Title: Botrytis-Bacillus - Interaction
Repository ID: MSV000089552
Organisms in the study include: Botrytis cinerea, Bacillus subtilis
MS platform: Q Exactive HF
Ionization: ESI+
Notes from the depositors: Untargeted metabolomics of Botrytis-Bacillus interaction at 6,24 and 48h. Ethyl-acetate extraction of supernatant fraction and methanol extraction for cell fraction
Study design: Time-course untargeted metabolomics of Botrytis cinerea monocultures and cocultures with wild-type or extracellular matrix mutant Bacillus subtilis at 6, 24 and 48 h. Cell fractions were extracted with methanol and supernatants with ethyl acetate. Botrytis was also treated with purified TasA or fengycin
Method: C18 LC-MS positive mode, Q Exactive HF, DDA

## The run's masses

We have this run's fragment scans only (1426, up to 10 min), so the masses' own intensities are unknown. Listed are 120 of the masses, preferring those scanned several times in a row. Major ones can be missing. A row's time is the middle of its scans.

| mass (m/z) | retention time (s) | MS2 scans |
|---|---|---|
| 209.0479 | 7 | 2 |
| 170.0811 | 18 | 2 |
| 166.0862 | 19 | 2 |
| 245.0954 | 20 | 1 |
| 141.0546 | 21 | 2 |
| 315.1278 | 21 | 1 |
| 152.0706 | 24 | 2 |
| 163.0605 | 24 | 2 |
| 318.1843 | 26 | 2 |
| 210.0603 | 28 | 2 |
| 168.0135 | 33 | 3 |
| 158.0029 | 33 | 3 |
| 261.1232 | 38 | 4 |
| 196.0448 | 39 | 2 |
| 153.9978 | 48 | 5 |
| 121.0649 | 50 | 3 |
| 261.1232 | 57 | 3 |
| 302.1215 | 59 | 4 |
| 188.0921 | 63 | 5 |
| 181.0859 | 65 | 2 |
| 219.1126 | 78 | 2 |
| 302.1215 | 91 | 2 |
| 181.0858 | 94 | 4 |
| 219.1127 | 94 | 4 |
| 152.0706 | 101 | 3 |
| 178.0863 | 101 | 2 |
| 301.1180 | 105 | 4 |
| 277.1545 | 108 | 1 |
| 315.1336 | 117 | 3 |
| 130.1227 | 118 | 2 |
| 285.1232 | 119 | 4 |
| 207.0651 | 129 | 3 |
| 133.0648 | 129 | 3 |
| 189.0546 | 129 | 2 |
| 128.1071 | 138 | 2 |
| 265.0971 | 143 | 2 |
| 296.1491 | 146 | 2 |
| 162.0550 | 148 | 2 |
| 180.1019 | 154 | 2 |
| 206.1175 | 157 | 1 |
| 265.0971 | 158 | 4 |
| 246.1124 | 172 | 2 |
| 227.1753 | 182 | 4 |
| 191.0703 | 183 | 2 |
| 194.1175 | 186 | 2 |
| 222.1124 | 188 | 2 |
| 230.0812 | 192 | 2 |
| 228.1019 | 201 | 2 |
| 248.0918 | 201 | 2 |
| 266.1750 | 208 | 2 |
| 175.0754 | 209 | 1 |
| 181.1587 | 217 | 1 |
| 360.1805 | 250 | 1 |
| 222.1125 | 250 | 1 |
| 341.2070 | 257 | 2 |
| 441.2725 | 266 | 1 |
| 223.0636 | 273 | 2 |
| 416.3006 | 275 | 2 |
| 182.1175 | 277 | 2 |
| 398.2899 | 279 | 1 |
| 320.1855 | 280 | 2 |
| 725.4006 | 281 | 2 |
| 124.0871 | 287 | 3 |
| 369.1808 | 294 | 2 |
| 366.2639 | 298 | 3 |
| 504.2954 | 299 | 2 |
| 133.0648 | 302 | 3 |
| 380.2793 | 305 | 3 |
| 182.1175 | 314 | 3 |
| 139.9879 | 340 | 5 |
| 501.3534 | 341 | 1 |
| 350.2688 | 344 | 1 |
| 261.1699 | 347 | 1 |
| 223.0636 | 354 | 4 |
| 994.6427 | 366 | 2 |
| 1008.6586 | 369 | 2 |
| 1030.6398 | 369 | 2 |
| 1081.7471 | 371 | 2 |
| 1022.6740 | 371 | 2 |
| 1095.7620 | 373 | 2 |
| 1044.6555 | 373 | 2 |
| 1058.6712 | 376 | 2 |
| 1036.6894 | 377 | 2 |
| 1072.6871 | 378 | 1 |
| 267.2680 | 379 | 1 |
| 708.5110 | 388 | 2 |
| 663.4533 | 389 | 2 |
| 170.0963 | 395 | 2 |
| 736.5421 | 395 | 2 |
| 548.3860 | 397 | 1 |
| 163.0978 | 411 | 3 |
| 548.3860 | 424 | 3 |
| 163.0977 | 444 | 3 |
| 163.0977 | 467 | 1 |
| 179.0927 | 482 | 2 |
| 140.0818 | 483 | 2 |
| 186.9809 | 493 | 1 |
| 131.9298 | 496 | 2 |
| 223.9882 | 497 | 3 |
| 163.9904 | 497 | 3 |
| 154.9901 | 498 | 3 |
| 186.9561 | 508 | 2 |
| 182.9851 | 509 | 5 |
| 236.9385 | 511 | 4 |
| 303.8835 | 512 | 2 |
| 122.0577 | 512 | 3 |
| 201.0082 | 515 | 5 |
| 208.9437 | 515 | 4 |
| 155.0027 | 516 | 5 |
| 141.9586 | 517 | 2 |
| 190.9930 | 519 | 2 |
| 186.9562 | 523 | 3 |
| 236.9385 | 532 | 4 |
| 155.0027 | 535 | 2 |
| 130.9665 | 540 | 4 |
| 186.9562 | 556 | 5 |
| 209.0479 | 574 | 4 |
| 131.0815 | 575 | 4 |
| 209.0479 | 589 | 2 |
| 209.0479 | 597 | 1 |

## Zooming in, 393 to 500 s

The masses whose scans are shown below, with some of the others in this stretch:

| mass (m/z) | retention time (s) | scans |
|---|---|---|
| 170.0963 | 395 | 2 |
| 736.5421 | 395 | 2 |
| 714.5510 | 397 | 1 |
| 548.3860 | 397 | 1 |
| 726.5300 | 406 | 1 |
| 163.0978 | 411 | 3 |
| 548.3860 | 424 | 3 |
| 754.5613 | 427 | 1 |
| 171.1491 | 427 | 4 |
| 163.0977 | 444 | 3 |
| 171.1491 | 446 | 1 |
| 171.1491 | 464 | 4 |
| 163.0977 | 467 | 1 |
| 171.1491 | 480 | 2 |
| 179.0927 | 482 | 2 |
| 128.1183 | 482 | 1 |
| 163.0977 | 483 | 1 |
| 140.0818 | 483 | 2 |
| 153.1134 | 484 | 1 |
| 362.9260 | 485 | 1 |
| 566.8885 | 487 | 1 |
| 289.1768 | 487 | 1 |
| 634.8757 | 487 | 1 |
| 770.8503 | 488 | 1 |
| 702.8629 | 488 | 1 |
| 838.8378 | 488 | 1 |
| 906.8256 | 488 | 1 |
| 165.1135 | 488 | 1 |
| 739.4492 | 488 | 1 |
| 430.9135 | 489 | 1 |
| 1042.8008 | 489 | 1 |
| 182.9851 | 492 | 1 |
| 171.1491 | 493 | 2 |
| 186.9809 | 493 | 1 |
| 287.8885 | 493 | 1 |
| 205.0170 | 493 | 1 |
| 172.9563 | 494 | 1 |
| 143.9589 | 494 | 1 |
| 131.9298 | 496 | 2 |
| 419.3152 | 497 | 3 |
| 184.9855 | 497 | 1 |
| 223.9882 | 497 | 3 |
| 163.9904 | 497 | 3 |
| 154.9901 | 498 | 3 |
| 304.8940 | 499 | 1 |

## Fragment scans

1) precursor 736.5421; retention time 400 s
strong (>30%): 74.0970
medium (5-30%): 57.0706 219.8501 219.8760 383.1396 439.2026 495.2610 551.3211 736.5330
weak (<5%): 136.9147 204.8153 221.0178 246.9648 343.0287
Tentative composition C51H71NNaO+. This scan alone may not settle the call.
Peaks:
- 439.2026: C31H28NaO+
- 74.0970: C4H12N+
- 57.0706: C4H9+

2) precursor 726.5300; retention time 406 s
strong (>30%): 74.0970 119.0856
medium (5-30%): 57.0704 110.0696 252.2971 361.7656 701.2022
Tentative formulas, best first: C44H72NO7+ 0.72. If right, neutral C44H71NO7, [M+H]+. If C44H72NO7+: fragments: 119.0856 C9H11+, 74.0970 C4H12N+, 57.0704 C4H9+. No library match.

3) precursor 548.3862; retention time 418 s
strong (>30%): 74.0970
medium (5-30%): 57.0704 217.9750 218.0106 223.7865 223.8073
Low-mass fragments fit 74.0970 C4H12N+, 57.0704 C4H9+. No formula scored well. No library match.

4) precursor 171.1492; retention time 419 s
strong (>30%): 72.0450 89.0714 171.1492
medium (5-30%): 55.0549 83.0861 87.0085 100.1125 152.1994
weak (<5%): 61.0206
Ion C9H19N2O+, likely [M+H]+ of C9H18N2O; structure open.
Ranked candidates for C9H18N2O [M+H]+:
- 3-Cyclohexyl-1,1-dimethylurea, CN(C)C(=O)NC1CCCCC1 (0.28)
- something else (0.72)
Peaks:
- 171.1492: C9H19N2O+ precursor
- 100.1125: C6H14N+
- 89.0714: C3H9N2O+
- 83.0861: C6H11+
- 72.0450: C3H6NO+
- 55.0549: C4H7+

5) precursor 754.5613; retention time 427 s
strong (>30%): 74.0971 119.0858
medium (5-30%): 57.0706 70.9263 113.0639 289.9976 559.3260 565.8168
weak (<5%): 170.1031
Low-mass fragments fit 119.0858 C9H11+, 74.0971 C4H12N+. No formula scored well. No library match.

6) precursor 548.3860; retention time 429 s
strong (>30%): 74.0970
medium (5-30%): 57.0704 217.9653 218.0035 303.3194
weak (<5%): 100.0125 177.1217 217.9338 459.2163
Low-mass fragments fit 74.0970 C4H12N+, 57.0704 C4H9+. No formula scored well. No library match.

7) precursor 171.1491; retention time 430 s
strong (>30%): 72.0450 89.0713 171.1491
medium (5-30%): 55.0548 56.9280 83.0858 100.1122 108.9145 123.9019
Ion C9H19N2O+, likely [M+H]+ of C9H18N2O; structure open.
Ranked candidates for C9H18N2O [M+H]+:
- 3-Cyclohexyl-1,1-dimethylurea, CN(C)C(=O)NC1CCCCC1 (0.27)
- something else (0.73)
Peaks:
- 171.1491: C9H19N2O+ precursor
- 100.1122: C6H14N+
- 89.0713: C3H9N2O+
- 83.0858: C6H11+
- 72.0450: C3H6NO+
- 55.0548: C4H7+

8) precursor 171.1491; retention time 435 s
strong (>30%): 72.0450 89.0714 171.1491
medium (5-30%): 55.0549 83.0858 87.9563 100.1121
Ion C9H19N2O+, likely [M+H]+ of C9H18N2O; structure open.
Ranked candidates for C9H18N2O [M+H]+:
- 3-Cyclohexyl-1,1-dimethylurea, CN(C)C(=O)NC1CCCCC1 (0.28)
- something else (0.72)
Peaks:
- 171.1491: C9H19N2O+ precursor
- 100.1121: C6H14N+
- 89.0714: C3H9N2O+
- 83.0858: C6H11+
- 72.0450: C3H6NO+
- 55.0549: C4H7+

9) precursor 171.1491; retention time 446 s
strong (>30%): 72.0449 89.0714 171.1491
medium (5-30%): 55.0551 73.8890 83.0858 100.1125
Ion C9H19N2O+, likely [M+H]+ of C9H18N2O; structure open.
Ranked candidates for C9H18N2O [M+H]+:
- 3-Cyclohexyl-1,1-dimethylurea, CN(C)C(=O)NC1CCCCC1 (0.28)
- something else (0.72)
Peaks:
- 171.1491: C9H19N2O+ precursor
- 100.1125: C6H14N+
- 89.0714: C3H9N2O+
- 83.0858: C6H11+
- 72.0449: C3H6NO+
- 55.0551: C4H7+

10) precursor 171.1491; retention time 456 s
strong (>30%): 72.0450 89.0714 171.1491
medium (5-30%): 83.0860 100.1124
[M+H]+ of C9H18N2O; a weak lead is 3-Cyclohexyl-1,1-dimethylurea, CN(C)C(=O)NC1CCCCC1 or something close to it.
Ranked candidates for C9H18N2O [M+H]+:
- 3-Cyclohexyl-1,1-dimethylurea, CN(C)C(=O)NC1CCCCC1 (0.33)
- something else (0.67)
Peaks:
- 171.1491: C9H19N2O+ precursor
- 100.1124: C6H14N+
- 89.0714: C3H9N2O+
- 83.0860: C6H11+
- 72.0450: C3H6NO+

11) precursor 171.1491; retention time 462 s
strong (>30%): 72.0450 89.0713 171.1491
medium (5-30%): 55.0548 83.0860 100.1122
Ion C9H19N2O+, likely [M+H]+ of C9H18N2O; structure open.
Ranked candidates for C9H18N2O [M+H]+:
- 3-Cyclohexyl-1,1-dimethylurea, CN(C)C(=O)NC1CCCCC1 (0.28)
- something else (0.72)
Peaks:
- 171.1491: C9H19N2O+ precursor
- 100.1122: C6H14N+
- 89.0713: C3H9N2O+
- 83.0860: C6H11+
- 72.0450: C3H6NO+
- 55.0548: C4H7+

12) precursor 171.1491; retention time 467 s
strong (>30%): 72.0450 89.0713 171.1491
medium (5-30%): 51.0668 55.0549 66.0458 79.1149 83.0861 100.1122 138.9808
Ion C9H19N2O+, likely [M+H]+ of C9H18N2O; structure open.
Ranked candidates for C9H18N2O [M+H]+:
- 3-Cyclohexyl-1,1-dimethylurea, CN(C)C(=O)NC1CCCCC1 (0.28)
- something else (0.72)
Peaks:
- 171.1491: C9H19N2O+ precursor
- 100.1122: C6H14N+
- 89.0713: C3H9N2O+
- 83.0861: C6H11+
- 72.0450: C3H6NO+
- 55.0549: C4H7+

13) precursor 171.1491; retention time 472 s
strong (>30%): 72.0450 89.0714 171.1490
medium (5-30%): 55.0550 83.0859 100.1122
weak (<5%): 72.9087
Ion C9H19N2O+, likely [M+H]+ of C9H18N2O; structure open.
Ranked candidates for C9H18N2O [M+H]+:
- 3-Cyclohexyl-1,1-dimethylurea, CN(C)C(=O)NC1CCCCC1 (0.28)
- something else (0.72)
Peaks:
- 171.1490: C9H19N2O+ precursor
- 100.1122: C6H14N+
- 89.0714: C3H9N2O+
- 83.0859: C6H11+
- 72.0450: C3H6NO+
- 55.0550: C4H7+

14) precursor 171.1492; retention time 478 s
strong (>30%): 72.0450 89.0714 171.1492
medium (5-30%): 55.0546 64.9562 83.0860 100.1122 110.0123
Ion C9H19N2O+, likely [M+H]+ of C9H18N2O; structure open.
Ranked candidates for C9H18N2O [M+H]+:
- 3-Cyclohexyl-1,1-dimethylurea, CN(C)C(=O)NC1CCCCC1 (0.28)
- something else (0.72)
Peaks:
- 171.1492: C9H19N2O+ precursor
- 100.1122: C6H14N+
- 89.0714: C3H9N2O+
- 83.0860: C6H11+
- 72.0450: C3H6NO+
- 55.0546: C4H7+

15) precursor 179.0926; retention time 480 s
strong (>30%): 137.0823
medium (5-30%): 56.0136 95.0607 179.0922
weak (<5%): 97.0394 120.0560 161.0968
Ion C8H11N4O+, likely [M+H]+ of C8H10N4O; structure open.
Peaks:
- 179.0922: C8H11N4O+ precursor
- 137.0823: C6H9N4+
- 120.0560: C6H6N3+
- 97.0394: C4H5N2O+
- 95.0607: C5H7N2+
- 56.0136: C2H2NO+

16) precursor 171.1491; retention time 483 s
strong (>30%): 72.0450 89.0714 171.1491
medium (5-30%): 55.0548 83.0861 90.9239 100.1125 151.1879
Ion C9H19N2O+, likely [M+H]+ of C9H18N2O; structure open.
Ranked candidates for C9H18N2O [M+H]+:
- 3-Cyclohexyl-1,1-dimethylurea, CN(C)C(=O)NC1CCCCC1 (0.28)
- something else (0.72)
Peaks:
- 171.1491: C9H19N2O+ precursor
- 100.1125: C6H14N+
- 89.0714: C3H9N2O+
- 83.0861: C6H11+
- 72.0450: C3H6NO+
- 55.0548: C4H7+

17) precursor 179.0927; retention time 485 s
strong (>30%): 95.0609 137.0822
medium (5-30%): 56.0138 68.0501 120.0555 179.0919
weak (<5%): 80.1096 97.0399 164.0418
Ion C8H11N4O+, likely [M+H]+ of C8H10N4O; structure open.
Peaks:
- 179.0919: C8H11N4O+ precursor
- 137.0822: C6H9N4+
- 120.0555: C6H6N3+
- 97.0399: C4H5N2O+
- 95.0609: C5H7N2+
- 68.0501: C4H6N+
- 56.0138: C2H2NO+

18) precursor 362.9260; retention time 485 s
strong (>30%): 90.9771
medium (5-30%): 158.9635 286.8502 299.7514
Reads as salt cluster ion.

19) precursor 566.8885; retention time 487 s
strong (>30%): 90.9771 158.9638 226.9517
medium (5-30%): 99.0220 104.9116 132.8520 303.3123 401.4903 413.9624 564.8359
Reads as salt cluster ion.

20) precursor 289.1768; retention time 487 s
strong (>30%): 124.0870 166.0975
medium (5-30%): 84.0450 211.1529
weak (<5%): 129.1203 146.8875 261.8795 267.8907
Ion C14H21N6O+, likely [M+H]+ of C14H20N6O; structure open.
Peaks:
- 166.0975: C8H12N3O+
- 124.0870: C6H10N3+
- 84.0450: C4H6NO+

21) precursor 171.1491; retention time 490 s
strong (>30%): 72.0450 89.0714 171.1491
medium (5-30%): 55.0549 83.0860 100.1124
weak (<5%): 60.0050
Ion C9H19N2O+, likely [M+H]+ of C9H18N2O; structure open.
Ranked candidates for C9H18N2O [M+H]+:
- 3-Cyclohexyl-1,1-dimethylurea, CN(C)C(=O)NC1CCCCC1 (0.28)
- something else (0.72)
Peaks:
- 171.1491: C9H19N2O+ precursor
- 100.1124: C6H14N+
- 89.0714: C3H9N2O+
- 83.0860: C6H11+
- 72.0450: C3H6NO+
- 55.0549: C4H7+

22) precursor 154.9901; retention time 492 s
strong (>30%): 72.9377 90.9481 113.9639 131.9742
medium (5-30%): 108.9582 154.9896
Reads as inorganic or metal-containing ion.

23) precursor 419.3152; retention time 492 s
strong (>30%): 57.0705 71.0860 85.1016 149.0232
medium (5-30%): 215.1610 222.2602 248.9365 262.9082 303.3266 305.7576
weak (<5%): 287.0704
Ion C26H43O4+, likely [M+H]+ of C26H42O4; structure open. Class: Benzene and substituted derivatives.
Peaks:
- 149.0232: C8H5O3+
- 85.1016: C6H13+
- 71.0860: C5H11+
- 57.0705: C4H9+

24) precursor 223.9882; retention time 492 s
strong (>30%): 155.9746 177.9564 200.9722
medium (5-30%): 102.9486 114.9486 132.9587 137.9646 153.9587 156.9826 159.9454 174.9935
Reads as inorganic or metal-containing ion.

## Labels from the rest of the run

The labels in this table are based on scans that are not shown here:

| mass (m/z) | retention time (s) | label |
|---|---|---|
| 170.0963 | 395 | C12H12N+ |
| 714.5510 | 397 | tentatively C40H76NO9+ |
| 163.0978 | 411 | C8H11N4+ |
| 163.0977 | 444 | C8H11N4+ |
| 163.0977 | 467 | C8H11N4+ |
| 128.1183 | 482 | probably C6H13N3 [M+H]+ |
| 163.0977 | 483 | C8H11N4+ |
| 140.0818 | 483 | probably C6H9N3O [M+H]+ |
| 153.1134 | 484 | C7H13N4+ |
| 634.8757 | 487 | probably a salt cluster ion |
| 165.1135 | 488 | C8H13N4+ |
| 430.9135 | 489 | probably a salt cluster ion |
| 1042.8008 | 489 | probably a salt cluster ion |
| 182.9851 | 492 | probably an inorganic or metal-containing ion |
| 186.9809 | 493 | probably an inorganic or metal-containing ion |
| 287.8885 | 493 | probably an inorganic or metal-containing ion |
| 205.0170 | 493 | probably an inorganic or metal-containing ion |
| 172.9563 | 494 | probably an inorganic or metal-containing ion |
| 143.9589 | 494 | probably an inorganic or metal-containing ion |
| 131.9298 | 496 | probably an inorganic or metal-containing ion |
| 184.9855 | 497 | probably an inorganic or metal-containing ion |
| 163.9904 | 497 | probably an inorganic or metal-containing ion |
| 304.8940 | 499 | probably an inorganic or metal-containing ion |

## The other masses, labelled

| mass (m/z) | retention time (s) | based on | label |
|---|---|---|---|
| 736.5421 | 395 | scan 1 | tentatively C51H71NNaO+ |
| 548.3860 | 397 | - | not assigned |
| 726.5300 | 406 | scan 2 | not assigned |
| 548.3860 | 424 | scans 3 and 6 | not assigned |
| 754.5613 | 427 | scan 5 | not assigned |
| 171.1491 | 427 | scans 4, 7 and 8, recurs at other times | probably C9H18N2O [M+H]+ (perhaps background, or a peak's tail) |
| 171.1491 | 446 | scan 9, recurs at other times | probably C9H18N2O [M+H]+ (perhaps background, or a peak's tail) |
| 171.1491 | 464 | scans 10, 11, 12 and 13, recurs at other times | tentatively 3-Cyclohexyl-1,1-dimethylurea or an isomer, C9H18N2O [M+H]+ (perhaps background, or a peak's tail) |
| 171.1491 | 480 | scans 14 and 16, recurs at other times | probably C9H18N2O [M+H]+ (perhaps background, or a peak's tail) |
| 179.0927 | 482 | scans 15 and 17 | probably C8H10N4O [M+H]+ |
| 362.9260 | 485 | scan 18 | probably a salt cluster ion |
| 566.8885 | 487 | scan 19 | probably a salt cluster ion |
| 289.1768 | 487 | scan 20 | probably C14H20N6O [M+H]+ |
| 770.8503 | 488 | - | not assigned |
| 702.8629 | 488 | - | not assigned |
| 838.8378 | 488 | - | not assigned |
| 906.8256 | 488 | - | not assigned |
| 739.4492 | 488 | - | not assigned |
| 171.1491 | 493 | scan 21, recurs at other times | probably C9H18N2O [M+H]+ (perhaps background, or a peak's tail) |
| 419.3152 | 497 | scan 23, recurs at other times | probably C26H42O4 [M+H]+ (perhaps background, or a peak's tail) |
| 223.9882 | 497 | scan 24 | probably an inorganic or metal-containing ion |
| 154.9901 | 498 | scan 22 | probably an inorganic or metal-containing ion |